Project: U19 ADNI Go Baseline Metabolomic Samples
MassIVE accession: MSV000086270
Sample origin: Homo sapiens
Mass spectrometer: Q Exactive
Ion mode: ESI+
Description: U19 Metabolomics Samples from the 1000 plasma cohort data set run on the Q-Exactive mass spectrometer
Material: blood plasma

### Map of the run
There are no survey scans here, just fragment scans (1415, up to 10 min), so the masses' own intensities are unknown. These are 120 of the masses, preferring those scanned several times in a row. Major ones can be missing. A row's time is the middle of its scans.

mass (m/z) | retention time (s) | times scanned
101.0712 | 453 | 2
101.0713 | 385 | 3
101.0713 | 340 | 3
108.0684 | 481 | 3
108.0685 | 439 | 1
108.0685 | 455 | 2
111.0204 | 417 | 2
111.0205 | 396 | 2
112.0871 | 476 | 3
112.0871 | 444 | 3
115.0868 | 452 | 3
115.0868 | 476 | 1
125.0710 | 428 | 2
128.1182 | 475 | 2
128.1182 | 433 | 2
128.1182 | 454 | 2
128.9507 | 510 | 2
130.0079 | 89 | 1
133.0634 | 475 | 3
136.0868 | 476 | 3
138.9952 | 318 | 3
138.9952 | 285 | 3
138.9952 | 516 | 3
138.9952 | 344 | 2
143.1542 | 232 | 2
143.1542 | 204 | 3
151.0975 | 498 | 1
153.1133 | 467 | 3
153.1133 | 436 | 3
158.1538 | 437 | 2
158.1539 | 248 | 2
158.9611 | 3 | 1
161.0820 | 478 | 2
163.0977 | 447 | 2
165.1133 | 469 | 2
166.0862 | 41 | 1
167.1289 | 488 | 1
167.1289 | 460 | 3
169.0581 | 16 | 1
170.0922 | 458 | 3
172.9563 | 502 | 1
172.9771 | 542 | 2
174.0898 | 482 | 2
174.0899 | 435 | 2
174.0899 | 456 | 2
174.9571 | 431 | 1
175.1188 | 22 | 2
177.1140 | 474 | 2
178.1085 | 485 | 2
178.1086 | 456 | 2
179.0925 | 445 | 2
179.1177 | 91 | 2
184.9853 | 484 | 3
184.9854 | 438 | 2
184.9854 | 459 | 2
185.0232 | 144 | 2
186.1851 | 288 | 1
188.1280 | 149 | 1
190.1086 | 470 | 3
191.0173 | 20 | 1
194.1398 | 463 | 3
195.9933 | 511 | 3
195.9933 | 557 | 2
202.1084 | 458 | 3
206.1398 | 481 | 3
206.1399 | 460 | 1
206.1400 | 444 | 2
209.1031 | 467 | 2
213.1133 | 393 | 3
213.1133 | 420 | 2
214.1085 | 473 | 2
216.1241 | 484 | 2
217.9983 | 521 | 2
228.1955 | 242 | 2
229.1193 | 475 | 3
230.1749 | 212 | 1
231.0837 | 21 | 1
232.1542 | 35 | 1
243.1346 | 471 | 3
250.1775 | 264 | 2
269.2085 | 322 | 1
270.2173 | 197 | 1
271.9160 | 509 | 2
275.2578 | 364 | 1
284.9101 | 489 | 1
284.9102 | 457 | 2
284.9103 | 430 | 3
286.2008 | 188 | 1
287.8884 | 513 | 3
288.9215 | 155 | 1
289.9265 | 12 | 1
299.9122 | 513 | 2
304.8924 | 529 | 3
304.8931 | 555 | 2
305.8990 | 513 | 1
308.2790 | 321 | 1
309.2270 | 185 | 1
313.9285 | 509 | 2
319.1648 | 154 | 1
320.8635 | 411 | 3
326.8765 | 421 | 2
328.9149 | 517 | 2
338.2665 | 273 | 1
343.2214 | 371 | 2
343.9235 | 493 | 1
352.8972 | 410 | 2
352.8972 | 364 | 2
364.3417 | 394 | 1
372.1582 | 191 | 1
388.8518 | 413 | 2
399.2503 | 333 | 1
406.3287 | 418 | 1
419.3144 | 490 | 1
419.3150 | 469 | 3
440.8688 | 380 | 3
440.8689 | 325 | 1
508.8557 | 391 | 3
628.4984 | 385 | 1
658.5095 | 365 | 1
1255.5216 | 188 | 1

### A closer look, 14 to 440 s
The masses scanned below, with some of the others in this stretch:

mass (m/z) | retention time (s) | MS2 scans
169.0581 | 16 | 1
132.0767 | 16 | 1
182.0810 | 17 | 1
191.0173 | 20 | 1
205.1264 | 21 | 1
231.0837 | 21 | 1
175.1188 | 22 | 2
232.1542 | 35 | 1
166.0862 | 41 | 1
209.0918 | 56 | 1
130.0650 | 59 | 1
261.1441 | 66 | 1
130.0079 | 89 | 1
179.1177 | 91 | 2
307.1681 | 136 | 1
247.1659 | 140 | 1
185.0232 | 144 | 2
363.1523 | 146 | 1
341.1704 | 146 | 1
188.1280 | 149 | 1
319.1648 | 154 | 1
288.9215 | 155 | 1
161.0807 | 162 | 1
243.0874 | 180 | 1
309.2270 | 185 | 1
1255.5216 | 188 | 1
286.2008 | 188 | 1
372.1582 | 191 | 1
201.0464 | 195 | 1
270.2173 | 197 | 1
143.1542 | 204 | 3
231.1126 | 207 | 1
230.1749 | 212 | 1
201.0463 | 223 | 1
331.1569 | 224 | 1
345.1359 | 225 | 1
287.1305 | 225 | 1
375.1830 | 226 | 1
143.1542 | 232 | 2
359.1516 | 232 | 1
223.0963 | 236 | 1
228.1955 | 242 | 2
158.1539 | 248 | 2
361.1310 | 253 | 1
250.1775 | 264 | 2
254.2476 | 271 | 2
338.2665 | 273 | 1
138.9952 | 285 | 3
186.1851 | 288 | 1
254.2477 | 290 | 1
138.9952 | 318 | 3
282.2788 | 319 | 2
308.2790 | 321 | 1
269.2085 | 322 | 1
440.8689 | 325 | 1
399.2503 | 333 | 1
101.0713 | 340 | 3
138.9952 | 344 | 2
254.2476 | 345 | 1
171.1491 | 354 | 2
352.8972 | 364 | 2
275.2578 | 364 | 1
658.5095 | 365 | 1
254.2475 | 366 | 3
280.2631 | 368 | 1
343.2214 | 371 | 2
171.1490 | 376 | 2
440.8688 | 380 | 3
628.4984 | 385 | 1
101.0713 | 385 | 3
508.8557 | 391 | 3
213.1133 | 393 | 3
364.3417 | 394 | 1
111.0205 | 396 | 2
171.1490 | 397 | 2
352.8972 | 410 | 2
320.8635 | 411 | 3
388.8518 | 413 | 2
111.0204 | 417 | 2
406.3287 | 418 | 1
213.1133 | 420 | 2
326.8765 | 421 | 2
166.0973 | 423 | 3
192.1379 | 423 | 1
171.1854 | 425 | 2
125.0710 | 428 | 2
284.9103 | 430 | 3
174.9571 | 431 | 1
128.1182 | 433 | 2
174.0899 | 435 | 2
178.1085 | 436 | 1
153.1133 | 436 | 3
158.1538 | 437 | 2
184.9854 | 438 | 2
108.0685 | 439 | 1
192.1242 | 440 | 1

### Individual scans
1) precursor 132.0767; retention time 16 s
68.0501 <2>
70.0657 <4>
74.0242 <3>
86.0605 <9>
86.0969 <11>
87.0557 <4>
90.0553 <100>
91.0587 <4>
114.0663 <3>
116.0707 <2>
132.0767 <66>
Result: The ion is C4H10N3O2+. Estimated probability 1.00.
Assigned peaks: 87.0557: C3H7N2O+; 90.0553: C3H8NO2+; 132.0767: C4H10N3O2+ (precursor)

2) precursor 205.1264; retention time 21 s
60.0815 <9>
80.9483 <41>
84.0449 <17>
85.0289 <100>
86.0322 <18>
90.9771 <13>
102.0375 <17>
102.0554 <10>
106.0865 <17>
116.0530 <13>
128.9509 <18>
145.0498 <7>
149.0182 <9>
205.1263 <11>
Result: The ion is C9H18NO4+. What was isolated is the M+1 isotope of that ion. Estimated probability 0.95.

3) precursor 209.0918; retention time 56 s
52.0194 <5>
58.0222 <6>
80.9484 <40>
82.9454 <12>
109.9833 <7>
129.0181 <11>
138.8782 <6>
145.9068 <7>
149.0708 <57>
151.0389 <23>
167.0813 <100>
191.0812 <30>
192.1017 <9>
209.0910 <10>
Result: Best ion formula, uncertain: C10H13N2O3+. Estimated probability 0.76.
Assigned peaks: 149.0708: C8H9N2O+; 151.0389: C8H7O3+; 167.0813: C8H11N2O2+; 191.0812: C10H11N2O2+; 209.0910: C10H13N2O3+ (precursor)

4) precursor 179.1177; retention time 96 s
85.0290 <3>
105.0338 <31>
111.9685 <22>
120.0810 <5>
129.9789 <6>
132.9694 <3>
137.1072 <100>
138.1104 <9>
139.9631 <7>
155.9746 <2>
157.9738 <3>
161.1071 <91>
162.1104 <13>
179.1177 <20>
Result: The ion is C10H15N2O+. Estimated probability 0.99. Class: Benzene and substituted derivatives.
Assigned peaks: 105.0338: C7H5O+; 120.0810: C8H10N+; 137.1072: C8H13N2+; 161.1071: C10H13N2+; 179.1177: C10H15N2O+ (precursor)

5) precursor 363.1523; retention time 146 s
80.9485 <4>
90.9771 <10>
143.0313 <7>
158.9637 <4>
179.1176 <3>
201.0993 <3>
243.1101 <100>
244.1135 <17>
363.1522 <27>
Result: Ion C16H24N2NaO6+, likely [M+Na]+ of C16H24N2O6; structure open. Estimated probability 0.93. Class: Benzene and substituted derivatives. This ion alone may not settle the call.
Assigned peaks: 143.0313: C4H8NaO4+; 243.1101: C12H16N2NaO2+; 363.1522: C16H24N2NaO6+ (precursor)

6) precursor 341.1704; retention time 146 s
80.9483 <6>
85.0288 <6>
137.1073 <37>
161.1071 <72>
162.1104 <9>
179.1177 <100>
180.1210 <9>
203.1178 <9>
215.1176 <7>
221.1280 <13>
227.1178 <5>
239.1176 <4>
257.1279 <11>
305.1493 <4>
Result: Elutes with scan 5, and the two masses fit one molecule, C16H24N2O6, as [M+Na]+ there and [M+H]+ here. That would make the ion C16H25N2O6+.
Assigned peaks: 85.0288: C4H5O2+; 137.1073: C8H13N2+; 161.1071: C10H13N2+; 179.1177: C10H15N2O+; 203.1178: C12H15N2O+; 215.1176: C13H15N2O+; 221.1280: C12H17N2O2+; 227.1178: C14H15N2O+; 239.1176: C15H15N2O+; 257.1279: C15H17N2O2+; 305.1493: C16H21N2O4+
Candidates for C16H24N2O6 [M+H]+, with the chance of each: CC(=O)Nc1cc(C)c(C)cc1NC1OC(CO)C(O)C(O)C1O (in silico): 14%; none of these: 86%

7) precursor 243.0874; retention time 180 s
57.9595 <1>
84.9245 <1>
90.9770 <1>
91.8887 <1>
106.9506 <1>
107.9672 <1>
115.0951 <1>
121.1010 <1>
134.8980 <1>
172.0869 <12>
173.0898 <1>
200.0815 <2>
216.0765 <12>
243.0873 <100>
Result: Likely lumichrome, Cc1cc2nc3[nH]c(=O)[nH]c(=O)c3nc2cc1C (C12H10N4O2, [M+H]+). Estimated probability 0.88. Class: Pteridines and derivatives. A better scan would help confirm this.
Assigned peaks: 172.0869: C10H10N3+; 200.0815: C11H10N3O+; 216.0765: C11H10N3O2+; 243.0873: C12H11N4O2+ (precursor)
Candidates for C12H10N4O2 [M+H]+, with the chance of each: lumichrome, Cc1cc2nc3[nH]c(=O)[nH]c(=O)c3nc2cc1C: 88%; none of these: 12%

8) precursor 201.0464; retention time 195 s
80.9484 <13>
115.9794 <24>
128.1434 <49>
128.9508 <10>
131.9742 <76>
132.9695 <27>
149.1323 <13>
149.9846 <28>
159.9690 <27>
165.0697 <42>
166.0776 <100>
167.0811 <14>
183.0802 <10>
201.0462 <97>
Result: Best ion formula, uncertain: C13H10Cl+. This spectrum alone may not be enough to confirm it. Much of the strong signal is not assigned to this ion.

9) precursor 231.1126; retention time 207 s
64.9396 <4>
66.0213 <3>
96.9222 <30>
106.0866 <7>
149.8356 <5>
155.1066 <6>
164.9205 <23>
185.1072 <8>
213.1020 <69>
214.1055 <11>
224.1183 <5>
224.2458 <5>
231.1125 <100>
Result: The ion is C13H15N2O2+. Estimated probability 0.91.
Assigned peaks: 185.1072: C12H13N2+; 213.1020: C13H13N2O+; 231.1125: C13H15N2O2+ (precursor)

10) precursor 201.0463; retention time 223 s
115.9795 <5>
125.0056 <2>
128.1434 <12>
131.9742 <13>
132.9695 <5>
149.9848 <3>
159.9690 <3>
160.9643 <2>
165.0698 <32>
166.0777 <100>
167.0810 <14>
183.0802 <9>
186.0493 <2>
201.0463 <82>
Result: The ion is C13H10Cl+. Estimated probability 0.96.
Assigned peaks: 165.0698: C13H9+; 166.0777: C13H10+•; 201.0463: C13H10Cl+ (precursor)

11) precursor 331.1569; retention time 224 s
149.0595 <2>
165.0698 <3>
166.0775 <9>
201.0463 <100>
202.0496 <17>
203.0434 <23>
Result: Likely 2-[4-[(4-chlorophenyl)-phenylmethyl]piperazin-1-yl]ethanol, OCCN1CCN(C(c2ccccc2)c2ccc(Cl)cc2)CC1 (C19H23ClN2O, [M+H]+). Estimated probability 0.74. Class: Benzene and substituted derivatives.
Assigned peaks: 201.0463: C13H10Cl+ (*C(c1ccccc1)c1ccc(Cl)cc1)
Candidates for C19H23ClN2O [M+H]+, with the chance of each: 2-[4-[(4-chlorophenyl)-phenylmethyl]piperazin-1-yl]ethanol, OCCN1CCN(C(c2ccccc2)c2ccc(Cl)cc2)CC1: 74%; none of these: 26%

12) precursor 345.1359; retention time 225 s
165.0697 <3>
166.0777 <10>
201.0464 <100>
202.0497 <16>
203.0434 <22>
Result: Likely De(carboxymethoxy) cetirizine acetic acid, O=C(O)CN1CCN(C(c2ccccc2)c2ccc(Cl)cc2)CC1 (C19H21ClN2O2, [M+H]+). Estimated probability 0.77. Class: Benzene and substituted derivatives.
Assigned peaks: 201.0464: C13H10Cl+ (*C(c1ccccc1)c1ccc(Cl)cc1)
Candidates for C19H21ClN2O2 [M+H]+, with the chance of each: De(carboxymethoxy) cetirizine acetic acid, O=C(O)CN1CCN(C(c2ccccc2)c2ccc(Cl)cc2)CC1: 77%; none of these: 23%

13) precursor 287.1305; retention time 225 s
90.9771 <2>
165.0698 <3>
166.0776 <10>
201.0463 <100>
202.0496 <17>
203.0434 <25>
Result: 1-[(4-Chlorophenyl)phenylmethyl]piperazine, Clc1ccc(C(c2ccccc2)N2CCNCC2)cc1; C17H19ClN2, [M+H]+. No standard was run. Estimated probability 0.97.
Assigned peaks: 166.0776: C13H10+•; 201.0463: C13H10Cl+ (*C(c1ccccc1)c1ccc(Cl)cc1)
Candidates for C17H19ClN2 [M+H]+, with the chance of each: 1-[(4-Chlorophenyl)phenylmethyl]piperazine, Clc1ccc(C(c2ccccc2)N2CCNCC2)cc1: 97%; none of these: 3%

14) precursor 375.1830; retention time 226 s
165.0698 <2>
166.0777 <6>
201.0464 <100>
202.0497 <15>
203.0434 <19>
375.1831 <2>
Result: Hydroxyzine, C21H27ClN2O2, [M+H]+, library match (level 2). SMILES OCCOCCN1CCN(C(c2ccccc2)c2ccc(Cl)cc2)CC1.
Assigned peaks: 165.0698: C13H9+; 201.0464: C13H10Cl+ (*C(c1ccccc1)c1ccc(Cl)cc1); 375.1831: C21H28ClN2O2+ (precursor)

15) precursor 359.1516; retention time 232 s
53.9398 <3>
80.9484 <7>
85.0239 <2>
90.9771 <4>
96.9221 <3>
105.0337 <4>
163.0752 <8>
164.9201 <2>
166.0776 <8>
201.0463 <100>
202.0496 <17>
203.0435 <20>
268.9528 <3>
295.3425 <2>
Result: Formula candidates: C20H24ClN2O2+, score 0.36. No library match.

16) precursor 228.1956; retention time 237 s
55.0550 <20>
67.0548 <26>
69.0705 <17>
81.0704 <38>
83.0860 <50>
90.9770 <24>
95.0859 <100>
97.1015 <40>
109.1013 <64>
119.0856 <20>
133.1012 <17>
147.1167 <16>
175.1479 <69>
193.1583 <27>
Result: The ion is C13H26NO2+. Estimated probability 1.00.
Assigned peaks: 55.0550: C4H7+; 67.0548: C5H7+; 69.0705: C5H9+; 81.0704: C6H9+; 83.0860: C6H11+; 95.0859: C7H11+; 97.1015: C7H13+; 109.1013: C8H13+; 119.0856: C9H11+; 133.1012: C10H13+; 147.1167: C11H15+; 175.1479: C13H19+; 193.1583: C13H21O+

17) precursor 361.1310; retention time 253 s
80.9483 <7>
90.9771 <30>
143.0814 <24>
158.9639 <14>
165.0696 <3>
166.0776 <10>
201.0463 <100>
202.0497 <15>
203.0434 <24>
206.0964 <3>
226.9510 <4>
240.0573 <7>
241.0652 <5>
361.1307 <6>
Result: Ion C19H22ClN2O3+, likely [M+H]+ of C19H21ClN2O3; structure open. Estimated probability 0.87.
Assigned peaks: 143.0814: C6H11N2O2+; 201.0463: C13H10Cl+; 240.0573: C15H11ClN+; 361.1307: C19H22ClN2O3+ (precursor)
Candidates for C19H21ClN2O3 [M+H]+, with the chance of each: O=C(O)C[N+]1([O-])CCN(C(c2ccccc2)c2ccc(Cl)cc2)CC1 (in silico): 22%; none of these: 78%

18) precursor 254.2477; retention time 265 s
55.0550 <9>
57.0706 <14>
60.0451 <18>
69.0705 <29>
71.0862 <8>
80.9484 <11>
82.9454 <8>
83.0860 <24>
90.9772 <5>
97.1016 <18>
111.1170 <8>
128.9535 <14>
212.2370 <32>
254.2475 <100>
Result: The ion is C16H32NO+. Estimated probability 1.00.
Assigned peaks: 55.0550: C4H7+; 57.0706: C4H9+; 60.0451: C2H6NO+; 69.0705: C5H9+; 71.0862: C5H11+; 83.0860: C6H11+; 97.1016: C7H13+; 111.1170: C8H15+; 212.2370: C14H30N+; 254.2475: C16H32NO+ (precursor)
Candidates, with the chance of each: N-[(Z)-tetradec-9-enyl]acetamide, CCCCC=CCCCCCCCCNC(C)=O as [M+H]+: 12%; N-(3-hydroxytetradecan-2-yl)acetamide, CCCCCCCCCCCC(O)C(C)NC(C)=O as [M+H-H2O]+: 7%; none of these: 81%

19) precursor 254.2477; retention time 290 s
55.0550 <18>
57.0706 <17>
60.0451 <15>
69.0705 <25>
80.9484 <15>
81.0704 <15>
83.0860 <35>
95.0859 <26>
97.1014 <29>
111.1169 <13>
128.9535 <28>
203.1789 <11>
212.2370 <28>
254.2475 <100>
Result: The ion is C16H32NO+. Estimated probability 1.00.
Assigned peaks: 55.0550: C4H7+; 57.0706: C4H9+; 60.0451: C2H6NO+; 69.0705: C5H9+; 81.0704: C6H9+; 83.0860: C6H11+; 95.0859: C7H11+; 97.1014: C7H13+; 111.1169: C8H15+; 212.2370: C14H30N+; 254.2475: C16H32NO+ (precursor)
Candidates, with the chance of each: N-[(Z)-tetradec-9-enyl]acetamide, CCCCC=CCCCCCCCCNC(C)=O as [M+H]+: 12%; N-(3-hydroxytetradecan-2-yl)acetamide, CCCCCCCCCCCC(O)C(C)NC(C)=O as [M+H-H2O]+: 7%; none of these: 81%

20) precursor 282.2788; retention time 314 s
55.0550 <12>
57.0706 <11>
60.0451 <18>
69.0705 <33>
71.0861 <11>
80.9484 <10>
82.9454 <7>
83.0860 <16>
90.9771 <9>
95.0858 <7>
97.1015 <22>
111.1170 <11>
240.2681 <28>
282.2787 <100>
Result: The ion is C18H36NO+. Estimated probability 1.00.
Assigned peaks: 55.0550: C4H7+; 57.0706: C4H9+; 60.0451: C2H6NO+; 69.0705: C5H9+; 71.0861: C5H11+; 83.0860: C6H11+; 95.0858: C7H11+; 97.1015: C7H13+; 111.1170: C8H15+; 240.2681: C16H34N+; 282.2787: C18H36NO+ (precursor)
Candidates, with the chance of each: N-[(E)-hexadec-2-enyl]acetamide, CCCCCCCCCCCCCC=CCNC(C)=O as [M+H]+: 44%; N-[(2S,3R)-3-hydroxyhexadecan-2-yl]acetamide, CCCCCCCCCCCCCC(O)C(C)NC(C)=O as [M+H-H2O]+: 8%; none of these: 48%

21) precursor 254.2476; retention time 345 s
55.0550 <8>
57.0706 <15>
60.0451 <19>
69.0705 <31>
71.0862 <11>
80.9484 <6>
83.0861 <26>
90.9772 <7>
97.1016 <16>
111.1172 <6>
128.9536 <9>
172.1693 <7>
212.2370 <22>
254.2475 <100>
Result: The ion is C16H32NO+. Estimated probability 1.00.
Assigned peaks: 55.0550: C4H7+; 57.0706: C4H9+; 60.0451: C2H6NO+; 69.0705: C5H9+; 71.0862: C5H11+; 83.0861: C6H11+; 97.1016: C7H13+; 111.1172: C8H15+; 172.1693: C10H22NO+; 212.2370: C14H30N+; 254.2475: C16H32NO+ (precursor)
Candidates, with the chance of each: N-[(Z)-tetradec-9-enyl]acetamide, CCCCC=CCCCCCCCCNC(C)=O as [M+H]+: 12%; N-(3-hydroxytetradecan-2-yl)acetamide, CCCCCCCCCCCC(O)C(C)NC(C)=O as [M+H-H2O]+: 7%; none of these: 81%

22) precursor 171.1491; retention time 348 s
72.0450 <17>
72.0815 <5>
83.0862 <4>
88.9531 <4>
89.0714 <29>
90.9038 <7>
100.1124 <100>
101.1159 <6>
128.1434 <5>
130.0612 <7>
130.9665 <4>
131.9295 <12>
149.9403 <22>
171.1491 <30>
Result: Ion C9H19N2O+, likely [M+H]+ of C9H18N2O; structure open. Estimated probability 0.90.
Assigned peaks: 72.0450: C3H6NO+; 72.0815: C4H10N+; 83.0862: C6H11+; 89.0714: C3H9N2O+; 100.1124: C6H14N+; 128.1434: C8H18N+; 171.1491: C9H19N2O+ (precursor)
Candidates for C9H18N2O [M+H]+, with the chance of each: 2-amino-N-cyclohexylpropanamide, CC(N)C(=O)NC1CCCCC1: 21%; none of these: 79%

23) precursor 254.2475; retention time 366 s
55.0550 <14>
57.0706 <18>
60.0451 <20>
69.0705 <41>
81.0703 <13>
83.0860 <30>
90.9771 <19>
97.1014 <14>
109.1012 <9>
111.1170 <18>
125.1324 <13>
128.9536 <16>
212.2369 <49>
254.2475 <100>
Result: The ion is C16H32NO+. Estimated probability 1.00.
Assigned peaks: 55.0550: C4H7+; 57.0706: C4H9+; 60.0451: C2H6NO+; 69.0705: C5H9+; 81.0703: C6H9+; 83.0860: C6H11+; 97.1014: C7H13+; 109.1012: C8H13+; 111.1170: C8H15+; 125.1324: C9H17+; 212.2369: C14H30N+; 254.2475: C16H32NO+ (precursor)
Candidates, with the chance of each: N-[(Z)-tetradec-9-enyl]acetamide, CCCCC=CCCCCCCCCNC(C)=O as [M+H]+: 12%; N-(3-hydroxytetradecan-2-yl)acetamide, CCCCCCCCCCCC(O)C(C)NC(C)=O as [M+H-H2O]+: 7%; none of these: 81%

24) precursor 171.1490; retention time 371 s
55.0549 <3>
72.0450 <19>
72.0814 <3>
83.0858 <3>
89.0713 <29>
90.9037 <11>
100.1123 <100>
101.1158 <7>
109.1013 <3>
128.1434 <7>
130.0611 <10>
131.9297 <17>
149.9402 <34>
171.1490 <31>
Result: Ion C9H19N2O+, likely [M+H]+ of C9H18N2O; structure open. Estimated probability 0.90.
Assigned peaks: 72.0450: C3H6NO+; 89.0713: C3H9N2O+; 100.1123: C6H14N+; 128.1434: C8H18N+; 171.1490: C9H19N2O+ (precursor)
Candidates for C9H18N2O [M+H]+, with the chance of each: 2-amino-N-cyclohexylpropanamide, CC(N)C(=O)NC1CCCCC1: 21%; none of these: 79%

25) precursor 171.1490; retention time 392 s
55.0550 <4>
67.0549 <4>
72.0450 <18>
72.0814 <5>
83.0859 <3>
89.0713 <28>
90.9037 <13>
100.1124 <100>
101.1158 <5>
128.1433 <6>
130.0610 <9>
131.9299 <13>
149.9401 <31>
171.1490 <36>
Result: Ion C9H19N2O+, likely [M+H]+ of C9H18N2O; structure open. Estimated probability 0.90.
Assigned peaks: 67.0549: C5H7+; 72.0450: C3H6NO+; 72.0814: C4H10N+; 89.0713: C3H9N2O+; 100.1124: C6H14N+; 128.1433: C8H18N+; 171.1490: C9H19N2O+ (precursor)
Candidates for C9H18N2O [M+H]+, with the chance of each: 2-amino-N-cyclohexylpropanamide, CC(N)C(=O)NC1CCCCC1: 21%; none of these: 79%

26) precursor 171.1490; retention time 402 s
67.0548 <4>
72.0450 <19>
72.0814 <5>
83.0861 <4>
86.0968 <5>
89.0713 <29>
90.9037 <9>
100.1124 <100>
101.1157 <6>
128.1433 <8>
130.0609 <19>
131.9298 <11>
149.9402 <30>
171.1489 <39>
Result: Ion C9H19N2O+, likely [M+H]+ of C9H18N2O; structure open. Estimated probability 0.90.
Assigned peaks: 72.0450: C3H6NO+; 72.0814: C4H10N+; 86.0968: C5H12N+; 89.0713: C3H9N2O+; 100.1124: C6H14N+; 128.1433: C8H18N+; 171.1489: C9H19N2O+ (precursor)
Candidates for C9H18N2O [M+H]+, with the chance of each: 2-amino-N-cyclohexylpropanamide, CC(N)C(=O)NC1CCCCC1: 21%; none of these: 79%

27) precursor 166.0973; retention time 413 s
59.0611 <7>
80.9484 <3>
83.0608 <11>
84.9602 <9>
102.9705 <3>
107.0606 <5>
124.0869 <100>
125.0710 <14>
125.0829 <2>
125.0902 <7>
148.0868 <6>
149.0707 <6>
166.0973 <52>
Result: Ion C8H12N3O+, likely [M+H]+ of C8H11N3O; structure open. Estimated probability 0.86.
Assigned peaks: 59.0611: C2H7N2+; 83.0608: C4H7N2+; 107.0606: C6H7N2+; 124.0869: C6H10N3+; 125.0710: C6H9N2O+; 148.0868: C8H10N3+; 149.0707: C8H9N2O+; 166.0973: C8H12N3O+ (precursor)
Candidates for C8H11N3O [M+H]+, with the chance of each: N-(2,4-diaminophenyl)acetamide, CC(=O)Nc1ccc(N)cc1N: 8%; CC(=O)Nc1cnc(C)nc1C (in silico): 5%; N-(2,5-dimethylpyrimidin-4-yl)acetamide, CC(=O)Nc1nc(C)ncc1C (in silico): 3%; none of these: 84%

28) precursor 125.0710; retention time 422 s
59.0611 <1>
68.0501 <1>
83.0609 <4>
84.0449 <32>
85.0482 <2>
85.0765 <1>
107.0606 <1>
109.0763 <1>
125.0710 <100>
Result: The ion is C6H9N2O+. Estimated probability 1.00.
Assigned peaks: 59.0611: C2H7N2+; 83.0609: C4H7N2+; 84.0449: C4H6NO+; 107.0606: C6H7N2+; 125.0710: C6H9N2O+ (precursor)

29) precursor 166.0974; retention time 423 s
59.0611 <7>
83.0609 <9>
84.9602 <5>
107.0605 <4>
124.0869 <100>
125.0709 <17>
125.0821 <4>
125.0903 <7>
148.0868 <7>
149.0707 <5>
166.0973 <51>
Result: Ion C8H12N3O+, likely [M+H]+ of C8H11N3O; structure open. Estimated probability 0.88.
Assigned peaks: 59.0611: C2H7N2+; 83.0609: C4H7N2+; 124.0869: C6H10N3+; 125.0709: C6H9N2O+; 148.0868: C8H10N3+; 149.0707: C8H9N2O+; 166.0973: C8H12N3O+ (precursor)
Candidates for C8H11N3O [M+H]+, with the chance of each: N-(2,5-dimethylpyrimidin-4-yl)acetamide, CC(=O)Nc1nc(C)ncc1C (in silico): 9%; CC(=O)Nc1cnc(C)nc1C (in silico): 4%; CC(=O)Nc1nc(C)cnc1C (in silico): 4%; none of these: 83%

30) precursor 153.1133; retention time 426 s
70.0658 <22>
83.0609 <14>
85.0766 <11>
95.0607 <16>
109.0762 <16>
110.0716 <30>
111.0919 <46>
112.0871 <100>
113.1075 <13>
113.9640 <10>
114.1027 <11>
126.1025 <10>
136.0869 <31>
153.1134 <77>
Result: The ion is C7H13N4+. Estimated probability 1.00.
Assigned peaks: 70.0658: C4H8N+; 83.0609: C4H7N2+; 85.0766: C4H9N2+; 95.0607: C5H7N2+; 109.0762: C6H9N2+; 110.0716: C5H8N3+; 111.0919: C6H11N2+; 112.0871: C5H10N3+; 113.1075: C6H13N2+; 114.1027: C5H12N3+; 126.1025: C6H12N3+; 136.0869: C7H10N3+; 153.1134: C7H13N4+ (precursor)

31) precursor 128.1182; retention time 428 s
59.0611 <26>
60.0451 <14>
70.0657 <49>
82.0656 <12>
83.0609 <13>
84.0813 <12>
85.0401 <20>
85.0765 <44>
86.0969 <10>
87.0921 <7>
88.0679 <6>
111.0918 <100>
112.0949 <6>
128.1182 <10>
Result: The ion is C6H14N3+. Estimated probability 1.00.
Assigned peaks: 59.0611: C2H7N2+; 70.0657: C4H8N+; 82.0656: C5H8N+; 83.0609: C4H7N2+; 84.0813: C5H10N+; 85.0765: C4H9N2+; 86.0969: C5H12N+; 87.0921: C4H11N2+; 111.0918: C6H11N2+; 128.1182: C6H14N3+ (precursor)
Candidates for C6H13N3 [M+H]+, with the chance of each: 2-(2-methyl-4,5-dihydroimidazol-1-yl)ethanamine, CC1=NCCN1CCN: 10%; none of these: 90%

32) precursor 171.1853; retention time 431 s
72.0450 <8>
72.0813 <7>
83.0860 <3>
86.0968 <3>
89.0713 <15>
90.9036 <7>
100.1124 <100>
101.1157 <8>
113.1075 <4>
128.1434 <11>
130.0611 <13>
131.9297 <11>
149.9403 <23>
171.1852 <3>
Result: Ion C10H23N2+, likely [M+H]+ of C10H22N2; structure open. Estimated probability 0.90.
Assigned peaks: 72.0813: C4H10N+; 100.1124: C6H14N+; 128.1434: C8H18N+; 171.1852: C10H23N2+ (precursor)

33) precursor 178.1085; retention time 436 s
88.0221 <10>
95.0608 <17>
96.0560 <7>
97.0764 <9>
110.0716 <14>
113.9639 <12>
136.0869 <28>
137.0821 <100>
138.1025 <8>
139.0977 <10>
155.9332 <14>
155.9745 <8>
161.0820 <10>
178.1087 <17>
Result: The ion is C8H12N5+. Estimated probability 1.00.
Assigned peaks: 95.0608: C5H7N2+; 96.0560: C4H6N3+; 97.0764: C5H9N2+; 110.0716: C5H8N3+; 136.0869: C7H10N3+; 137.0821: C6H9N4+; 138.1025: C7H12N3+; 139.0977: C6H11N4+; 161.0820: C8H9N4+; 178.1087: C8H12N5+ (precursor)

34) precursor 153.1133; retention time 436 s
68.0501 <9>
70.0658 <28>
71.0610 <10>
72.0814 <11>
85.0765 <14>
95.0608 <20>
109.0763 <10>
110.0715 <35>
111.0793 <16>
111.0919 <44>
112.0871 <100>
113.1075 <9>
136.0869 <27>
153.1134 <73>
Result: The ion is C7H13N4+. Estimated probability 0.98.
Assigned peaks: 68.0501: C4H6N+; 70.0658: C4H8N+; 71.0610: C3H7N2+; 72.0814: C4H10N+; 85.0765: C4H9N2+; 95.0608: C5H7N2+; 109.0763: C6H9N2+; 110.0715: C5H8N3+; 111.0919: C6H11N2+; 112.0871: C5H10N3+; 113.1075: C6H13N2+; 136.0869: C7H10N3+; 153.1134: C7H13N4+ (precursor)

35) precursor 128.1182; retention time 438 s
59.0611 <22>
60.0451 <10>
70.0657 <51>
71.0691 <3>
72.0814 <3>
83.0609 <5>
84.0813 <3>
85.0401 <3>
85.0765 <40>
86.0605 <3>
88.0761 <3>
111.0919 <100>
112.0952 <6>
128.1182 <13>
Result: The ion is C6H14N3+. Estimated probability 1.00.
Assigned peaks: 59.0611: C2H7N2+; 70.0657: C4H8N+; 83.0609: C4H7N2+; 85.0765: C4H9N2+; 111.0919: C6H11N2+; 128.1182: C6H14N3+ (precursor)
Candidates for C6H13N3 [M+H]+, with the chance of each: 2-(2-methyl-4,5-dihydroimidazol-1-yl)ethanamine, CC1=NCCN1CCN: 10%; none of these: 90%

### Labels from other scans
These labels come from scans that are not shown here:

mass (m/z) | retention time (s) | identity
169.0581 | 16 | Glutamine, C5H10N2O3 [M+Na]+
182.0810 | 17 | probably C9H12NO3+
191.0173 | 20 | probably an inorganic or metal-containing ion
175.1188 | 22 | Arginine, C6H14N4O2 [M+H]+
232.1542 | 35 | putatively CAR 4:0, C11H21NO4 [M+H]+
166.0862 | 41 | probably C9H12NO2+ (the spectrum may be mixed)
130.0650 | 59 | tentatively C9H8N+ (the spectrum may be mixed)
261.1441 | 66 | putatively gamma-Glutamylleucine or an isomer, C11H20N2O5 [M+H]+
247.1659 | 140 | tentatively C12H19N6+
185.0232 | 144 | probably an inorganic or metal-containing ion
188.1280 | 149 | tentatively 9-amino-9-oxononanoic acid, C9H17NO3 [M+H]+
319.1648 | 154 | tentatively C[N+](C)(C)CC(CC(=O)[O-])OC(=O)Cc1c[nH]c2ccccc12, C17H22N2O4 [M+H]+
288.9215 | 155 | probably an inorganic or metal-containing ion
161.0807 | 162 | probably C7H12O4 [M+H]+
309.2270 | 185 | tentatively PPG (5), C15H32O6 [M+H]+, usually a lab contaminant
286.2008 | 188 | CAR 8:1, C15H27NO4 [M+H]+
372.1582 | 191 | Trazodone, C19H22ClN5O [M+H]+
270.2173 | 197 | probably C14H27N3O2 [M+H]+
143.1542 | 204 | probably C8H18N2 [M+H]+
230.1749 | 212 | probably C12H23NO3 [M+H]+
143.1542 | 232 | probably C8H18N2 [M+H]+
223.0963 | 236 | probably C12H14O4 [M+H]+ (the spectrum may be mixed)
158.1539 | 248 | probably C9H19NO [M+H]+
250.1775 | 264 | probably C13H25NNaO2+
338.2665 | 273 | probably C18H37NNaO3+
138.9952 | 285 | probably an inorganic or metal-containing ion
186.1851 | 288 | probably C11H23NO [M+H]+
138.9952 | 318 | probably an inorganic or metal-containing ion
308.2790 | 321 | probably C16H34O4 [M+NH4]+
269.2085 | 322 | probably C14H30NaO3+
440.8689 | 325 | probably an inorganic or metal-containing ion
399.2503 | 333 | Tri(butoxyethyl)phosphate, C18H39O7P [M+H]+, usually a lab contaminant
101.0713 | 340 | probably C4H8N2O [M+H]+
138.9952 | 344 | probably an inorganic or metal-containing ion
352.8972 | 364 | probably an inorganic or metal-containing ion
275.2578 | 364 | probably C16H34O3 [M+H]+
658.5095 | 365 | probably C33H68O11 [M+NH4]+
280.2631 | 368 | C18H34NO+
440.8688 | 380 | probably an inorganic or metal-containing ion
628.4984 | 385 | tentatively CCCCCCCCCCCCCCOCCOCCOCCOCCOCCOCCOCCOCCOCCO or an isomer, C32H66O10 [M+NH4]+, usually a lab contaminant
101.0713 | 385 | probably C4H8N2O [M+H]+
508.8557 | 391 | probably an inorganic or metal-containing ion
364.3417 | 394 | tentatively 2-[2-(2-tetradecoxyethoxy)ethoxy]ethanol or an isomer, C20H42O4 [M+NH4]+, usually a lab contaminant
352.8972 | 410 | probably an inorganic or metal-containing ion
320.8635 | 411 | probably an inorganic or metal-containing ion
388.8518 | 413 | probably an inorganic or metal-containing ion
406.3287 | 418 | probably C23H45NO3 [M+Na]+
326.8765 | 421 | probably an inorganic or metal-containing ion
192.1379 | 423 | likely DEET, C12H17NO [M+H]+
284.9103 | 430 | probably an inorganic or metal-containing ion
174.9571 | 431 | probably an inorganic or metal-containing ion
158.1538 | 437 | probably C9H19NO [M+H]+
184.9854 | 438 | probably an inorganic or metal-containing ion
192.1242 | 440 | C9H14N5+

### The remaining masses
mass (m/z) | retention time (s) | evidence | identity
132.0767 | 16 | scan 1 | C4H10N3O2+
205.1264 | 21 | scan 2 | perhaps an isotope peak of C9H18NO4+
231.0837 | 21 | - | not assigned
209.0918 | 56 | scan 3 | tentatively C10H13N2O3+
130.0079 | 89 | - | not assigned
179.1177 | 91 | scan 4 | C10H15N2O+
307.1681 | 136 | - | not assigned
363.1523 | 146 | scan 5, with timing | probably [M+Na]+ of the molecule that gives 341.1704 (C16H24N2O6)
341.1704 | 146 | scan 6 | probably C16H24N2O6 [M+H]+
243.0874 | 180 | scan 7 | likely lumichrome, C12H10N4O2 [M+H]+
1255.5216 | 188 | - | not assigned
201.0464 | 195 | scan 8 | tentatively C13H10Cl+ (the spectrum may be mixed)
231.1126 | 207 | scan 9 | C13H15N2O2+
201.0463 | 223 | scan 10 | C13H10Cl+
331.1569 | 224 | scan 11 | likely 2-[4-[(4-chlorophenyl)-phenylmethyl]piperazin-1-yl]ethanol, C19H23ClN2O [M+H]+
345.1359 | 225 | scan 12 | likely De(carboxymethoxy) cetirizine acetic acid, C19H21ClN2O2 [M+H]+
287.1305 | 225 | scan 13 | 1-[(4-Chlorophenyl)phenylmethyl]piperazine, C17H19ClN2 [M+H]+
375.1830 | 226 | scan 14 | putatively Hydroxyzine, C21H27ClN2O2 [M+H]+
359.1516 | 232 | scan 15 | not assigned
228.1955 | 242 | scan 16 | C13H26NO2+
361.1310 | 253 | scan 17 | probably C19H21ClN2O3 [M+H]+
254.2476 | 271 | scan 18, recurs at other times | C16H32NO+ (perhaps background, or a peak's tail)
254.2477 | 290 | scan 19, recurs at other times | C16H32NO+ (perhaps background, or a peak's tail)
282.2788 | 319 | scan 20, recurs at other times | C18H36NO+ (perhaps background, or a peak's tail)
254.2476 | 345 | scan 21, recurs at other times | C16H32NO+ (perhaps background, or a peak's tail)
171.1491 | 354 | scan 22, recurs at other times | probably C9H18N2O [M+H]+ (perhaps background, or a peak's tail)
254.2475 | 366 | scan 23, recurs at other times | C16H32NO+ (perhaps background, or a peak's tail)
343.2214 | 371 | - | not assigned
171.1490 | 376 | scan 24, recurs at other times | probably C9H18N2O [M+H]+ (perhaps background, or a peak's tail)
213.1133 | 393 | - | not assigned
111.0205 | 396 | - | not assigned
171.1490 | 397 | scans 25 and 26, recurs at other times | probably C9H18N2O [M+H]+ (perhaps background, or a peak's tail)
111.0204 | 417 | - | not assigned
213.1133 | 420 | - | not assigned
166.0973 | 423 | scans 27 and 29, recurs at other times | probably C8H11N3O [M+H]+ (perhaps background, or a peak's tail)
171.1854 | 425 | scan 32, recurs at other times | probably C10H22N2 [M+H]+ (perhaps background, or a peak's tail)
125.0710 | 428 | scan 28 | C6H9N2O+
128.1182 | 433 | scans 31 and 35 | C6H14N3+
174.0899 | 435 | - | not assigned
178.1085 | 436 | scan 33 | C8H12N5+
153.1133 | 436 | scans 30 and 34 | C7H13N4+
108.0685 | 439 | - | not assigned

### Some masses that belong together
- At 146 s, 2 masses probably come from one molecule, C16H24N2O6: 341.1704 [M+H]+ and 363.1523 [M+Na]+.